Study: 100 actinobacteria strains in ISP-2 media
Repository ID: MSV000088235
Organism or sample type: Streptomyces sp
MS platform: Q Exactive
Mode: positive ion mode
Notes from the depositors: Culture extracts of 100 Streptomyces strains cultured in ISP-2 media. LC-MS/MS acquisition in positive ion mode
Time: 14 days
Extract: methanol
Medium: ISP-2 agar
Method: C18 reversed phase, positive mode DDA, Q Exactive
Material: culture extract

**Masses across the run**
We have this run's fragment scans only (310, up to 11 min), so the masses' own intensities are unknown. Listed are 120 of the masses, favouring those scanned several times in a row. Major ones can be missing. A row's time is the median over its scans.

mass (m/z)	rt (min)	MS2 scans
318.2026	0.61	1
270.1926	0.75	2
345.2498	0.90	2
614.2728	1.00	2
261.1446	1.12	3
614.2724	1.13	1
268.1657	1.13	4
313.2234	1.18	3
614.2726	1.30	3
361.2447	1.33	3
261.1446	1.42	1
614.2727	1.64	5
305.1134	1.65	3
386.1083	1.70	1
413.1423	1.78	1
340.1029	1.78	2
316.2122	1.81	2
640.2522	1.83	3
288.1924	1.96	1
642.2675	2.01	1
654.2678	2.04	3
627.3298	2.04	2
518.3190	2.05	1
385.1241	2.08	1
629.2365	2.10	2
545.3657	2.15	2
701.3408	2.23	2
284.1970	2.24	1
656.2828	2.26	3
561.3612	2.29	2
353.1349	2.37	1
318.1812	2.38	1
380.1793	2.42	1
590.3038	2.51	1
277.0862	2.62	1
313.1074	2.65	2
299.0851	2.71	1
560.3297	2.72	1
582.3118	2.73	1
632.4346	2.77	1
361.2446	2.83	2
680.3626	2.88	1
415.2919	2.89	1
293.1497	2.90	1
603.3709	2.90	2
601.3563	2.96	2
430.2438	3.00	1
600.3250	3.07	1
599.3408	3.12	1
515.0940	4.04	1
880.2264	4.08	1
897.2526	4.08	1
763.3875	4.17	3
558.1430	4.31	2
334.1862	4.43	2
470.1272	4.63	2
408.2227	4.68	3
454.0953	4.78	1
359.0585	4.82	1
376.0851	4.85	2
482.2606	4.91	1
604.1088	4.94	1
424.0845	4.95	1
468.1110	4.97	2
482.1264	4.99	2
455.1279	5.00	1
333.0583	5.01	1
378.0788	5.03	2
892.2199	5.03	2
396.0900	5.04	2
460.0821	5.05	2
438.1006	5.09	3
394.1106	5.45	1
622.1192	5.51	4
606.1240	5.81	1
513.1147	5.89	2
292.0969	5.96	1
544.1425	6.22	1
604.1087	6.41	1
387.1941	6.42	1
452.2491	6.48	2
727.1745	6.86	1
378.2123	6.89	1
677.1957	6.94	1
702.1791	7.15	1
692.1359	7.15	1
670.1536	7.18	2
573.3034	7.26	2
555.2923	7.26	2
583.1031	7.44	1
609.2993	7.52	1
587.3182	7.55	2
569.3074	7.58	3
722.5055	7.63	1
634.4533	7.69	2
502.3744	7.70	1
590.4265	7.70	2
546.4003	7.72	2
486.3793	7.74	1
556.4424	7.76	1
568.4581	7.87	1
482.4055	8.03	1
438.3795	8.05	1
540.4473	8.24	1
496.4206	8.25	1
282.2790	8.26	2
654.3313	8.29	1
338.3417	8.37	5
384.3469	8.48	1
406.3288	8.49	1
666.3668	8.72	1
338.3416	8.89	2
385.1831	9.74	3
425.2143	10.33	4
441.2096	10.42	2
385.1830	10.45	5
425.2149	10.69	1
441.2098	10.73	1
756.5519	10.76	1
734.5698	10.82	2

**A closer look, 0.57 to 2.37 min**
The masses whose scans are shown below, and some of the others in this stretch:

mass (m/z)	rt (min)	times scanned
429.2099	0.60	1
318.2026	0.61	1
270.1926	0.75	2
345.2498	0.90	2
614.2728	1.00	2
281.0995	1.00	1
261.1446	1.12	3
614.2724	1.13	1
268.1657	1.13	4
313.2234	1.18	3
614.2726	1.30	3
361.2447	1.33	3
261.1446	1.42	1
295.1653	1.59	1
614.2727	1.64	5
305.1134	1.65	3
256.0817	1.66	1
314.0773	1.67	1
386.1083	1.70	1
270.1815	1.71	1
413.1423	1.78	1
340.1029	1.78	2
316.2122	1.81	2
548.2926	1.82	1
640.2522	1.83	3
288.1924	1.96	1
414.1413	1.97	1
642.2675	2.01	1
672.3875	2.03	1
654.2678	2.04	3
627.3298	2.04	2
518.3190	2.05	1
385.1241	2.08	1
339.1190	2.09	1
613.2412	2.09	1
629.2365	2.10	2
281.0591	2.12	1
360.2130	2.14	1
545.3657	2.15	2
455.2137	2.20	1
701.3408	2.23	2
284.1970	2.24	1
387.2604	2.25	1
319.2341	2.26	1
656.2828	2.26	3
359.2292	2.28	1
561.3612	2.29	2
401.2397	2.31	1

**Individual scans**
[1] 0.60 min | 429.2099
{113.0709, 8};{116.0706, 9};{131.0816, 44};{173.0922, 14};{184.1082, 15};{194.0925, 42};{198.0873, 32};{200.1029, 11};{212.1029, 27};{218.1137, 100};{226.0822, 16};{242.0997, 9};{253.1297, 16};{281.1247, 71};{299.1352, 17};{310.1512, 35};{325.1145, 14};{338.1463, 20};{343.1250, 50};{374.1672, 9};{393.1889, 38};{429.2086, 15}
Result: Mass differences fit 2 H2O to 393.1889, C3H9NO2 to 338.1463. Small ions: 173.0922 C7H13N2O3+, 131.0816 C5H11N2O2+, 116.0706 C5H10NO2+, 113.0709 C5H9N2O+. No formula scored well. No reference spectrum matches.

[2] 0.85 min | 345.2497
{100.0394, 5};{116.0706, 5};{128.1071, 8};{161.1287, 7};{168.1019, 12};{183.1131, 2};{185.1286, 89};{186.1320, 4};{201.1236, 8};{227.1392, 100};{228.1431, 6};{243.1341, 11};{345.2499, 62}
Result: Likely formula C16H32N4O4 ([M+H]+, ion C16H33N4O4+).
Candidates for C16H32N4O4 [M+H]+, with the chance of each:
- CC(=O)NCCCCCNC(=O)CCC(=O)N(O)CCCCCN (in silico): 0.19
- not listed: 0.81
Fragment ions:
- 100.0394 C4H6NO2+
- 116.0706 C5H10NO2+
- 128.1071 C7H14NO+
- 161.1287 C7H17N2O2+
- 168.1019 C9H14NO2+
- 185.1286 C9H17N2O2+
- 201.1236 C9H17N2O3+
- 227.1392 C11H19N2O3+
- 243.1341 C11H19N2O4+
- 345.2499 C16H33N4O4+ precursor

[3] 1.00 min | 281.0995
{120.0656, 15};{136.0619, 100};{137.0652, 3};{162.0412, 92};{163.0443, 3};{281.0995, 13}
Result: Likely formula C10H12N6O4 ([M+H]+, ion C10H13N6O4+).
Candidates for C10H12N6O4 [M+H]+, with the chance of each:
- 3-hydroxy-2-(7H-purin-6-ylcarbamoylamino)butanoic acid, CC(O)C(NC(=O)Nc1ncnc2nc[nH]c12)C(=O)O: 0.52
- not listed: 0.48
Fragment ions:
- 120.0656 C4H10NO3+
- 136.0619 C5H6N5+
- 162.0412 C6H4N5O+
- 281.0995 C10H13N6O4+ precursor

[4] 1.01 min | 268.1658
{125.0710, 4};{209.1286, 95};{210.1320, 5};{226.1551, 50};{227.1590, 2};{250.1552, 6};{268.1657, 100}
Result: Likely formula C13H21N3O3 ([M+H]+, ion C13H22N3O3+).
Candidates for C13H21N3O3 [M+H]+, with the chance of each:
- CC(=O)NCCCCC1NC(=O)C2CCCN2C1=O (in silico): 0.21
- not listed: 0.79
Fragment ions:
- 125.0710 C6H9N2O+
- 209.1286 C11H17N2O2+ loss of C2H5NO
- 226.1551 C11H20N3O2+ loss of C2H2O
- 250.1552 C13H20N3O2+ loss of H2O
- 268.1657 C13H22N3O3+ precursor

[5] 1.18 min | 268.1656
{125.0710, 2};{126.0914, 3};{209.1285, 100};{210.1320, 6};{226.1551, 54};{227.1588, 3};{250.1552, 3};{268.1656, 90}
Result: The ion is C13H22N3O3+. Class: Carboxylic acids and derivatives.
Fragment ions:
- 209.1285 C11H17N2O2+ loss of C2H5NO
- 226.1551 C11H20N3O2+ loss of C2H2O
- 268.1656 C13H22N3O3+ precursor

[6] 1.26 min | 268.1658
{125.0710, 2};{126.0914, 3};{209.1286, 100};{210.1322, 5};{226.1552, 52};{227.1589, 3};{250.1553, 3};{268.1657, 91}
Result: The ion is C13H22N3O3+. Class: Carboxylic acids and derivatives.
Fragment ions:
- 209.1286 C11H17N2O2+ loss of C2H5NO
- 226.1552 C11H20N3O2+ loss of C2H2O
- 268.1657 C13H22N3O3+ precursor

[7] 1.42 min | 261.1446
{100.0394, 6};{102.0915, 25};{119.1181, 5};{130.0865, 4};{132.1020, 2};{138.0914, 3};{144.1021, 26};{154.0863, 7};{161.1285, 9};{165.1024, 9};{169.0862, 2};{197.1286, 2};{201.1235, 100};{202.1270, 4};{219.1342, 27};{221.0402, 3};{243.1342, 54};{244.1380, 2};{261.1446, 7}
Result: Likely formula C11H20N2O5 ([M+H]+, ion C11H21N2O5+). Class: Fatty Acyls.
Candidates for C11H20N2O5 [M+H]+, with the chance of each:
- CC(=O)N(O)CCCCCNC(=O)CCC(=O)O (in silico): 0.20
- not listed: 0.80
Fragment ions:
- 100.0394 C4H6NO2+
- 102.0915 C5H12NO+
- 119.1181 C5H15N2O+
- 144.1021 C7H14NO2+
- 154.0863 C8H12NO2+
- 161.1285 C7H17N2O2+
- 165.1024 C9H13N2O+
- 201.1235 C9H17N2O3+ loss of C2H4O2
- 219.1342 C9H19N2O4+ loss of C2H2O
- 243.1342 C11H19N2O4+ loss of H2O
- 261.1446 C11H21N2O5+ precursor

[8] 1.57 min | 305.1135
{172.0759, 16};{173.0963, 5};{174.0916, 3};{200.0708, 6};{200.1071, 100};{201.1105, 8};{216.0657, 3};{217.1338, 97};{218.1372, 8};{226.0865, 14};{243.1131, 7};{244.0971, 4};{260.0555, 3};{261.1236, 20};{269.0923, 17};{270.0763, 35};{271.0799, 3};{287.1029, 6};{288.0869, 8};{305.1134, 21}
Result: The ion is C15H17N2O5+.
Fragment ions:
- 172.0759 C11H10NO+
- 173.0963 C12H13O+
- 200.0708 C12H10NO2+
- 200.1071 C13H14NO+
- 217.1338 C13H17N2O+ loss of C2O4
- 226.0865 C14H12NO2+ loss of CH5NO3
- 243.1131 C14H15N2O2+ loss of CH2O3
- 261.1236 C14H17N2O3+ loss of CO2
- 269.0923 C15H13N2O3+ loss of 2 H2O
- 270.0763 C15H12NO4+ loss of H2O + NH3
- 287.1029 C15H15N2O4+ loss of H2O
- 288.0869 C15H14NO5+ loss of NH3
- 305.1134 C15H17N2O5+ precursor

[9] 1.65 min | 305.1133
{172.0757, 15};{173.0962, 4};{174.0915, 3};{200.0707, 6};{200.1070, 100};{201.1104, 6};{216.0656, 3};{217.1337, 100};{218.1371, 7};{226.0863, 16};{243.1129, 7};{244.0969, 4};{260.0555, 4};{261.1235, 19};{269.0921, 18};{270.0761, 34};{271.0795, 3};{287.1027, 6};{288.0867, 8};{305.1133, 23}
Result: The ion is C15H17N2O5+.
Fragment ions:
- 172.0757 C11H10NO+
- 173.0962 C12H13O+
- 200.0707 C12H10NO2+
- 200.1070 C13H14NO+
- 217.1337 C13H17N2O+ loss of C2O4
- 226.0863 C14H12NO2+ loss of CH5NO3
- 243.1129 C14H15N2O2+ loss of CH2O3
- 261.1235 C14H17N2O3+ loss of CO2
- 269.0921 C15H13N2O3+ loss of 2 H2O
- 270.0761 C15H12NO4+ loss of H2O + NH3
- 287.1027 C15H15N2O4+ loss of H2O
- 288.0867 C15H14NO5+ loss of NH3
- 305.1133 C15H17N2O5+ precursor

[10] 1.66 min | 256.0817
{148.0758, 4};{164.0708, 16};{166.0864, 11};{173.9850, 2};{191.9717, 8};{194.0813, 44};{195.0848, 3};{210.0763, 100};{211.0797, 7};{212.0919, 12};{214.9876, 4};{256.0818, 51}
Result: Likely formula C11H13NO6 ([M+H]+, ion C11H14NO6+).
Fragment ions:
- 148.0758 C9H10NO+
- 164.0708 C9H10NO2+ loss of C2H4O4
- 166.0864 C9H12NO2+ loss of C2H2O4
- 194.0813 C10H12NO3+ loss of CH2O3
- 210.0763 C10H12NO4+ loss of CH2O2
- 212.0919 C10H14NO4+ loss of CO2
- 256.0818 C11H14NO6+ precursor

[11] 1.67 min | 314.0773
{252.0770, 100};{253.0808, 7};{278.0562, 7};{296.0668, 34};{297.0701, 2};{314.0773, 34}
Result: Likely formula C15H11N3O5 ([M+H]+, ion C15H12N3O5+).
Fragment ions:
- 252.0770 C14H10N3O2+ loss of CH2O3
- 278.0562 C15H8N3O3+ loss of 2 H2O
- 296.0668 C15H10N3O4+ loss of H2O
- 314.0773 C15H12N3O5+ precursor

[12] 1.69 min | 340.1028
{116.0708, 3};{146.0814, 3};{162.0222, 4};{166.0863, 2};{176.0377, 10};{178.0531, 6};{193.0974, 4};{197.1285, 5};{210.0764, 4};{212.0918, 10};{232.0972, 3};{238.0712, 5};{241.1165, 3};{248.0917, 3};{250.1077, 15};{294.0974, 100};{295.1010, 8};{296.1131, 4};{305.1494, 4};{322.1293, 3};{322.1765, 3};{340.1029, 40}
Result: Likely formula C15H17NO8 ([M+H]+, ion C15H18NO8+). Class: Carboxylic acids and derivatives.
Fragment ions:
- 210.0764 C10H12NO4+
- 212.0918 C10H14NO4+
- 238.0712 C11H12NO5+
- 250.1077 C13H16NO4+ loss of C2H2O4
- 294.0974 C14H16NO6+ loss of CH2O2
- 296.1131 C14H18NO6+ loss of CO2
- 340.1029 C15H18NO8+ precursor

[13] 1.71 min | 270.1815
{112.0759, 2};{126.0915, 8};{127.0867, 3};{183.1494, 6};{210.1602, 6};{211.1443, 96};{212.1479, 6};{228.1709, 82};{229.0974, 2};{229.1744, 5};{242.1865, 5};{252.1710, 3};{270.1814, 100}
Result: Likely formula C13H23N3O3 ([M+H]+, ion C13H24N3O3+). Class: Carboxylic acids and derivatives.
Candidates for C13H23N3O3 [M+H]+, with the chance of each:
- CC(=O)NCCCCC1NC(=O)C(C(C)C)NC1=O (in silico): 0.16
- not listed: 0.84
Fragment ions:
- 126.0915 C7H12NO+
- 183.1494 C10H19N2O+ loss of C3H5NO2
- 210.1602 C11H20N3O+ loss of C2H4O2
- 211.1443 C11H19N2O2+ loss of C2H5NO
- 228.1709 C11H22N3O2+ loss of C2H2O
- 242.1865 C12H24N3O2+ loss of CO
- 270.1814 C13H24N3O3+ precursor

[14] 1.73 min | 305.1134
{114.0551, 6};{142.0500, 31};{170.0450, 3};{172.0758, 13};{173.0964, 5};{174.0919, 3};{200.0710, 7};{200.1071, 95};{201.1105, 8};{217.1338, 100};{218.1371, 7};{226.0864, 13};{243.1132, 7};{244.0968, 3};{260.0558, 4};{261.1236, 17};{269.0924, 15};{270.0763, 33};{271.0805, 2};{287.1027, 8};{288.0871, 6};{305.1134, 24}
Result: The ion is C15H17N2O5+.
Fragment ions:
- 114.0551 C5H8NO2+
- 142.0500 C6H8NO3+
- 172.0758 C11H10NO+
- 173.0964 C12H13O+
- 200.0710 C12H10NO2+
- 200.1071 C13H14NO+
- 217.1338 C13H17N2O+ loss of C2O4
- 226.0864 C14H12NO2+ loss of CH5NO3
- 243.1132 C14H15N2O2+ loss of CH2O3
- 261.1236 C14H17N2O3+ loss of CO2
- 269.0924 C15H13N2O3+ loss of 2 H2O
- 270.0763 C15H12NO4+ loss of H2O + NH3
- 287.1027 C15H15N2O4+ loss of H2O
- 288.0871 C15H14NO5+ loss of NH3
- 305.1134 C15H17N2O5+ precursor

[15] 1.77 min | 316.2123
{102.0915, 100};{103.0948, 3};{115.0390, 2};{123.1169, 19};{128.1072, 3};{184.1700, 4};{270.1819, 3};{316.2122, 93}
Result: Likely formula C16H29NO5 ([M+H]+, ion C16H30NO5+).
Candidates for C16H29NO5 [M+H]+, with the chance of each:
- COC(=O)CCC(=O)OCCN1C(C)(C)CC(O)CC1(C)C: 0.11
- CC1(C)CC(OC(=O)CCCC(=O)O)CC(C)(C)N1CCO (in silico): 0.03
- COC(=O)CCC(=O)OC1CC(C)(C)N(CCO)C(C)(C)C1 (in silico): 0.03
- not listed: 0.83
Fragment ions:
- 102.0915 C5H12NO+
- 123.1169 C9H15+
- 316.2122 C16H30NO5+ precursor

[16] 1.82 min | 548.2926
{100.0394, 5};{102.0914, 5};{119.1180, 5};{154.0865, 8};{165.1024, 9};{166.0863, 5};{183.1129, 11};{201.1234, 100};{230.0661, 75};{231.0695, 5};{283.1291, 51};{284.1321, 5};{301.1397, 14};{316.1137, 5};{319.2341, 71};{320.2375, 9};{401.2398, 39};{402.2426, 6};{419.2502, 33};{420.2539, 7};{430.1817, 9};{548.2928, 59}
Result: Likely formula C23H41N5O10 ([M+H]+, ion C23H42N5O10+). Class: Carboxylic acids and derivatives.
Candidates for C23H41N5O10 [M+H]+, with the chance of each:
- NCCCCCN(O)C(=O)CCC(=O)NCCCCCN(O)C(=O)CCC(=O)NC(CCC(=O)O)C(=O)O (in silico): 0.10
- not listed: 0.90
Fragment ions:
- 100.0394 C4H6NO2+
- 102.0914 C5H12NO+
- 119.1180 C5H15N2O+
- 154.0865 C8H12NO2+
- 165.1024 C9H13N2O+
- 166.0863 C9H12NO2+
- 183.1129 C9H15N2O2+
- 201.1234 C9H17N2O3+
- 283.1291 C13H19N2O5+
- 301.1397 C13H21N2O6+
- 316.1137 C12H18N3O7+
- 319.2341 C14H31N4O4+
- 419.2502 C18H35N4O7+
- 430.1817 C18H28N3O9+
- 548.2928 C23H42N5O10+ precursor

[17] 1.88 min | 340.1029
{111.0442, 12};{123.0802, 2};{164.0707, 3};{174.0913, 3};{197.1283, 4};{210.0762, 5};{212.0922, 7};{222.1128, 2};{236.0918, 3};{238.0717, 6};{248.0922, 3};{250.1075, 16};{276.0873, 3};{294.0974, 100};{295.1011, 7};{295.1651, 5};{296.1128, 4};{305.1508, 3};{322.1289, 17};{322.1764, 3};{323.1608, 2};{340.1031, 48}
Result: Likely formula C15H17NO8 ([M+H]+, ion C15H18NO8+). Class: Carboxylic acids and derivatives.
Fragment ions:
- 111.0442 C6H7O2+
- 210.0762 C10H12NO4+
- 212.0922 C10H14NO4+
- 238.0717 C11H12NO5+
- 250.1075 C13H16NO4+ loss of C2H2O4
- 294.0974 C14H16NO6+ loss of CH2O2
- 296.1128 C14H18NO6+ loss of CO2
- 340.1031 C15H18NO8+ precursor

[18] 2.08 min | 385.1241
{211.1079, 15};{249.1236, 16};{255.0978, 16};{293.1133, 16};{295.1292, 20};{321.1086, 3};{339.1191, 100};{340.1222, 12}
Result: Ion formula probably C16H21N2O9+.
Fragment ions:
- 211.1079 C10H15N2O3+
- 249.1236 C13H17N2O3+
- 255.0978 C11H15N2O5+
- 293.1133 C14H17N2O5+ loss of C2H4O4
- 295.1292 C14H19N2O5+ loss of C2H2O4
- 339.1191 C15H19N2O7+ loss of CH2O2

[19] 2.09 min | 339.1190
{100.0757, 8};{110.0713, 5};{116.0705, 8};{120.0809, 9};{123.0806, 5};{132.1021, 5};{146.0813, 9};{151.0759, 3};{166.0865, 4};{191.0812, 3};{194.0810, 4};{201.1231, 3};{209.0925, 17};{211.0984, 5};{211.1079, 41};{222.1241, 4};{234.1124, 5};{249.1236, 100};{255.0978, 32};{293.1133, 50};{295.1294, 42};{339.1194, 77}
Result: Ion formula probably C15H19N2O7+.
Fragment ions:
- 100.0757 C5H10NO+
- 116.0705 C5H10NO2+
- 120.0809 C8H10N+
- 123.0806 C8H11O+
- 132.1021 C6H14NO2+
- 146.0813 C6H12NO3+
- 166.0865 C9H12NO2+
- 194.0810 C10H12NO3+
- 209.0925 C10H13N2O3+
- 211.1079 C10H15N2O3+
- 234.1124 C13H16NO3+
- 249.1236 C13H17N2O3+ loss of C2H2O4
- 255.0978 C11H15N2O5+ loss of C4H4O2
- 293.1133 C14H17N2O5+ loss of CH2O2
- 295.1294 C14H19N2O5+ loss of CO2
- 339.1194 C15H19N2O7+ precursor

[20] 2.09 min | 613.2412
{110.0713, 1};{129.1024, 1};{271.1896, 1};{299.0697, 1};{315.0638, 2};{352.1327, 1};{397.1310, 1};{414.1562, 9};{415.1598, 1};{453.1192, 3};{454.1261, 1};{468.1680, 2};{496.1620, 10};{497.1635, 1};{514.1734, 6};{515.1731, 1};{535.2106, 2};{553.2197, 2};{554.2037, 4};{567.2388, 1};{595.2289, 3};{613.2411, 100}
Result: Mass differences fit H2O to 595.2289, C2H4O2 to 553.2197. Ranked ion formulas (unconfirmed): C29H34FN6O8+ 0.86. Top candidate: [M+H]+ of C29H33FN6O8. Under C29H34FN6O8+: assigned product ions: 595.2289 C29H32FN6O7+, 567.2388 C28H32FN6O6+, 554.2037 C27H29FN5O7+, 553.2197 C27H30FN6O6+, 535.2106 C27H28FN6O5+, 515.1731 C28H24FN4O5+, 453.1192 C22H18FN4O6+, 129.1024 C6H13N2O+, 110.0713 C5H8N3+. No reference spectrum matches.

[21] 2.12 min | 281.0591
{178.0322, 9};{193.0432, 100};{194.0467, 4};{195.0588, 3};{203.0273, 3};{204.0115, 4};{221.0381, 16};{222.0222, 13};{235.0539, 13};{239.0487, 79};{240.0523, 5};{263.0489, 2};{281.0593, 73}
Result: Likely formula C12H12N2O4S ([M+H]+, ion C12H13N2O4S+).
Candidates for C12H12N2O4S [M+H]+, with the chance of each:
- CC(=O)NC(Cc1cc(O)c2ncsc2c1)C(=O)O (in silico): 0.16
- CC(=O)NC(Cc1ccc(O)c2ncsc12)C(=O)O (in silico): 0.03
- not listed: 0.81
Fragment ions:
- 178.0322 C9H8NOS+
- 193.0432 C9H9N2OS+ loss of C3H4O3
- 221.0381 C10H9N2O2S+ loss of C2H4O2
- 222.0222 C10H8NO3S+ loss of C2H5NO
- 235.0539 C11H11N2O2S+ loss of CH2O2
- 239.0487 C10H11N2O3S+ loss of C2H2O
- 281.0593 C12H13N2O4S+ precursor

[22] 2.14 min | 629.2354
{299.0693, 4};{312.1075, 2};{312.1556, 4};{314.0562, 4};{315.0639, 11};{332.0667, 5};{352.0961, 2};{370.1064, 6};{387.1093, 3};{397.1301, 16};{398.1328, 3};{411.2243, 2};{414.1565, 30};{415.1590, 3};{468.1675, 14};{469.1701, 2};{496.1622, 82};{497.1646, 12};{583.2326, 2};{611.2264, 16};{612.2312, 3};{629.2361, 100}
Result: Mass differences fit H2O to 611.2264. Ranked ion formulas (unconfirmed): C31H37N2O12+ 0.31. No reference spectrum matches.

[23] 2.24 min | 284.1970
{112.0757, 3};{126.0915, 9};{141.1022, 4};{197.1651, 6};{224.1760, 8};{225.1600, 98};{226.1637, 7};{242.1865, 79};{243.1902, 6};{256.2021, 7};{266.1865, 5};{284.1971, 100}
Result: Likely formula C14H25N3O3 ([M+H]+, ion C14H26N3O3+).
Candidates for C14H25N3O3 [M+H]+, with the chance of each:
- CC(=O)NCCCCC1NC(=O)C(CC(C)C)NC1=O (in silico): 0.13
- not listed: 0.87
Fragment ions:
- 126.0915 C7H12NO+
- 197.1651 C11H21N2O+ loss of C3H5NO2
- 224.1760 C12H22N3O+ loss of C2H4O2
- 225.1600 C12H21N2O2+ loss of C2H5NO
- 242.1865 C12H24N3O2+ loss of C2H2O
- 256.2021 C13H26N3O2+ loss of CO
- 266.1865 C14H24N3O2+ loss of H2O
- 284.1971 C14H26N3O3+ precursor

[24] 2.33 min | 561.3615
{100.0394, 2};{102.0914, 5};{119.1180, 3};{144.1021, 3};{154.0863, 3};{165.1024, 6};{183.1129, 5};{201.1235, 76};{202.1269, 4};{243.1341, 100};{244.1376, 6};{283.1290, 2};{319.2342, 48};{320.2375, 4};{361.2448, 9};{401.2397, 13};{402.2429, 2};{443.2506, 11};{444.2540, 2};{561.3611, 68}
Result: deferoxamine, C25H48N6O8, [M+H]+, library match (level 2). SMILES CC(=O)N(O)CCCCCNC(=O)CCC(=O)N(O)CCCCCNC(=O)CCC(=O)N(O)CCCCCN.
Fragment ions:
- 100.0394 C4H6NO2+
- 102.0914 C5H12NO+
- 119.1180 C5H15N2O+ from *N(O)CCCCCN
- 144.1021 C7H14NO2+ from *CCCCCN(O)C(C)=O
- 154.0863 C8H12NO2+
- 165.1024 C9H13N2O+
- 183.1129 C9H15N2O2+
- 201.1235 C9H17N2O3+
- 319.2342 C14H31N4O4+ from *N(O)CCCCCNC(=O)CCC(=O)N(O)CCCCCN
- 361.2448 C16H33N4O5+
- 401.2397 C18H33N4O6+
- 443.2506 C20H35N4O7+
- 561.3611 C25H49N6O8+ precursor

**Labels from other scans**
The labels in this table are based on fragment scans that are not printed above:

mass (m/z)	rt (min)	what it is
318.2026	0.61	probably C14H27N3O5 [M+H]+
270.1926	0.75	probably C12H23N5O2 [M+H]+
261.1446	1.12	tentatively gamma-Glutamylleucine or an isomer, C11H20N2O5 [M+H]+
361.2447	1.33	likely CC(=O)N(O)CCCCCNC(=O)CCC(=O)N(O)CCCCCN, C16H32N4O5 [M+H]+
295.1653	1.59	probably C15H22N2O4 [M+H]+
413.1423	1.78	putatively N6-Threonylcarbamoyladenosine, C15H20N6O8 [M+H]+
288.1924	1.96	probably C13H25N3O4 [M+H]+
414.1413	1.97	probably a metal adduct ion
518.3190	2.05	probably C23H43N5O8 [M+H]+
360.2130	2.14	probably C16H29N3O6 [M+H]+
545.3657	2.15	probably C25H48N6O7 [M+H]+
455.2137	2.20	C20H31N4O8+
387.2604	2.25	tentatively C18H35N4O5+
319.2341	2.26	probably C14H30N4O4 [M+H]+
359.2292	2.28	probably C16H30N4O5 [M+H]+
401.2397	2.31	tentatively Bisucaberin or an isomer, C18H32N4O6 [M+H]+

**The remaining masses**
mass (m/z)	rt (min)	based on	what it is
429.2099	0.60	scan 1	not assigned
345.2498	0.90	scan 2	probably C16H32N4O4 [M+H]+
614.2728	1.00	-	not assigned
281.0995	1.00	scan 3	probably C10H12N6O4 [M+H]+
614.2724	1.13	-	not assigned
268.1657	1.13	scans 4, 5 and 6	probably C13H21N3O3 [M+H]+
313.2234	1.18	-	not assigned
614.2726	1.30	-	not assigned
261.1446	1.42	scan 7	probably C11H20N2O5 [M+H]+
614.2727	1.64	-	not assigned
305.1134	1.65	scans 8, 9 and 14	C15H17N2O5+
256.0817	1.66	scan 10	probably C11H13NO6 [M+H]+
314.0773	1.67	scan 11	probably C15H11N3O5 [M+H]+
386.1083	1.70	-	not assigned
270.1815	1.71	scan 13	probably C13H23N3O3 [M+H]+
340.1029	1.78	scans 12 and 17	probably C15H17NO8 [M+H]+
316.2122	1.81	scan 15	probably C16H29NO5 [M+H]+
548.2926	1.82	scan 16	probably C23H41N5O10 [M+H]+
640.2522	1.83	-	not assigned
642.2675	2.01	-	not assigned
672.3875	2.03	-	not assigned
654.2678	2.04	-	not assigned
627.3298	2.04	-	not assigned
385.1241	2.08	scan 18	tentatively C16H21N2O9+
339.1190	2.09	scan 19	tentatively C15H19N2O7+
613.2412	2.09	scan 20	not assigned
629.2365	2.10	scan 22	not assigned
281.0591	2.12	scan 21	probably C12H12N2O4S [M+H]+
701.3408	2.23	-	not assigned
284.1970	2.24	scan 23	probably C14H25N3O3 [M+H]+
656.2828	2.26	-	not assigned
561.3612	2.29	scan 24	putatively deferoxamine, C25H48N6O8 [M+H]+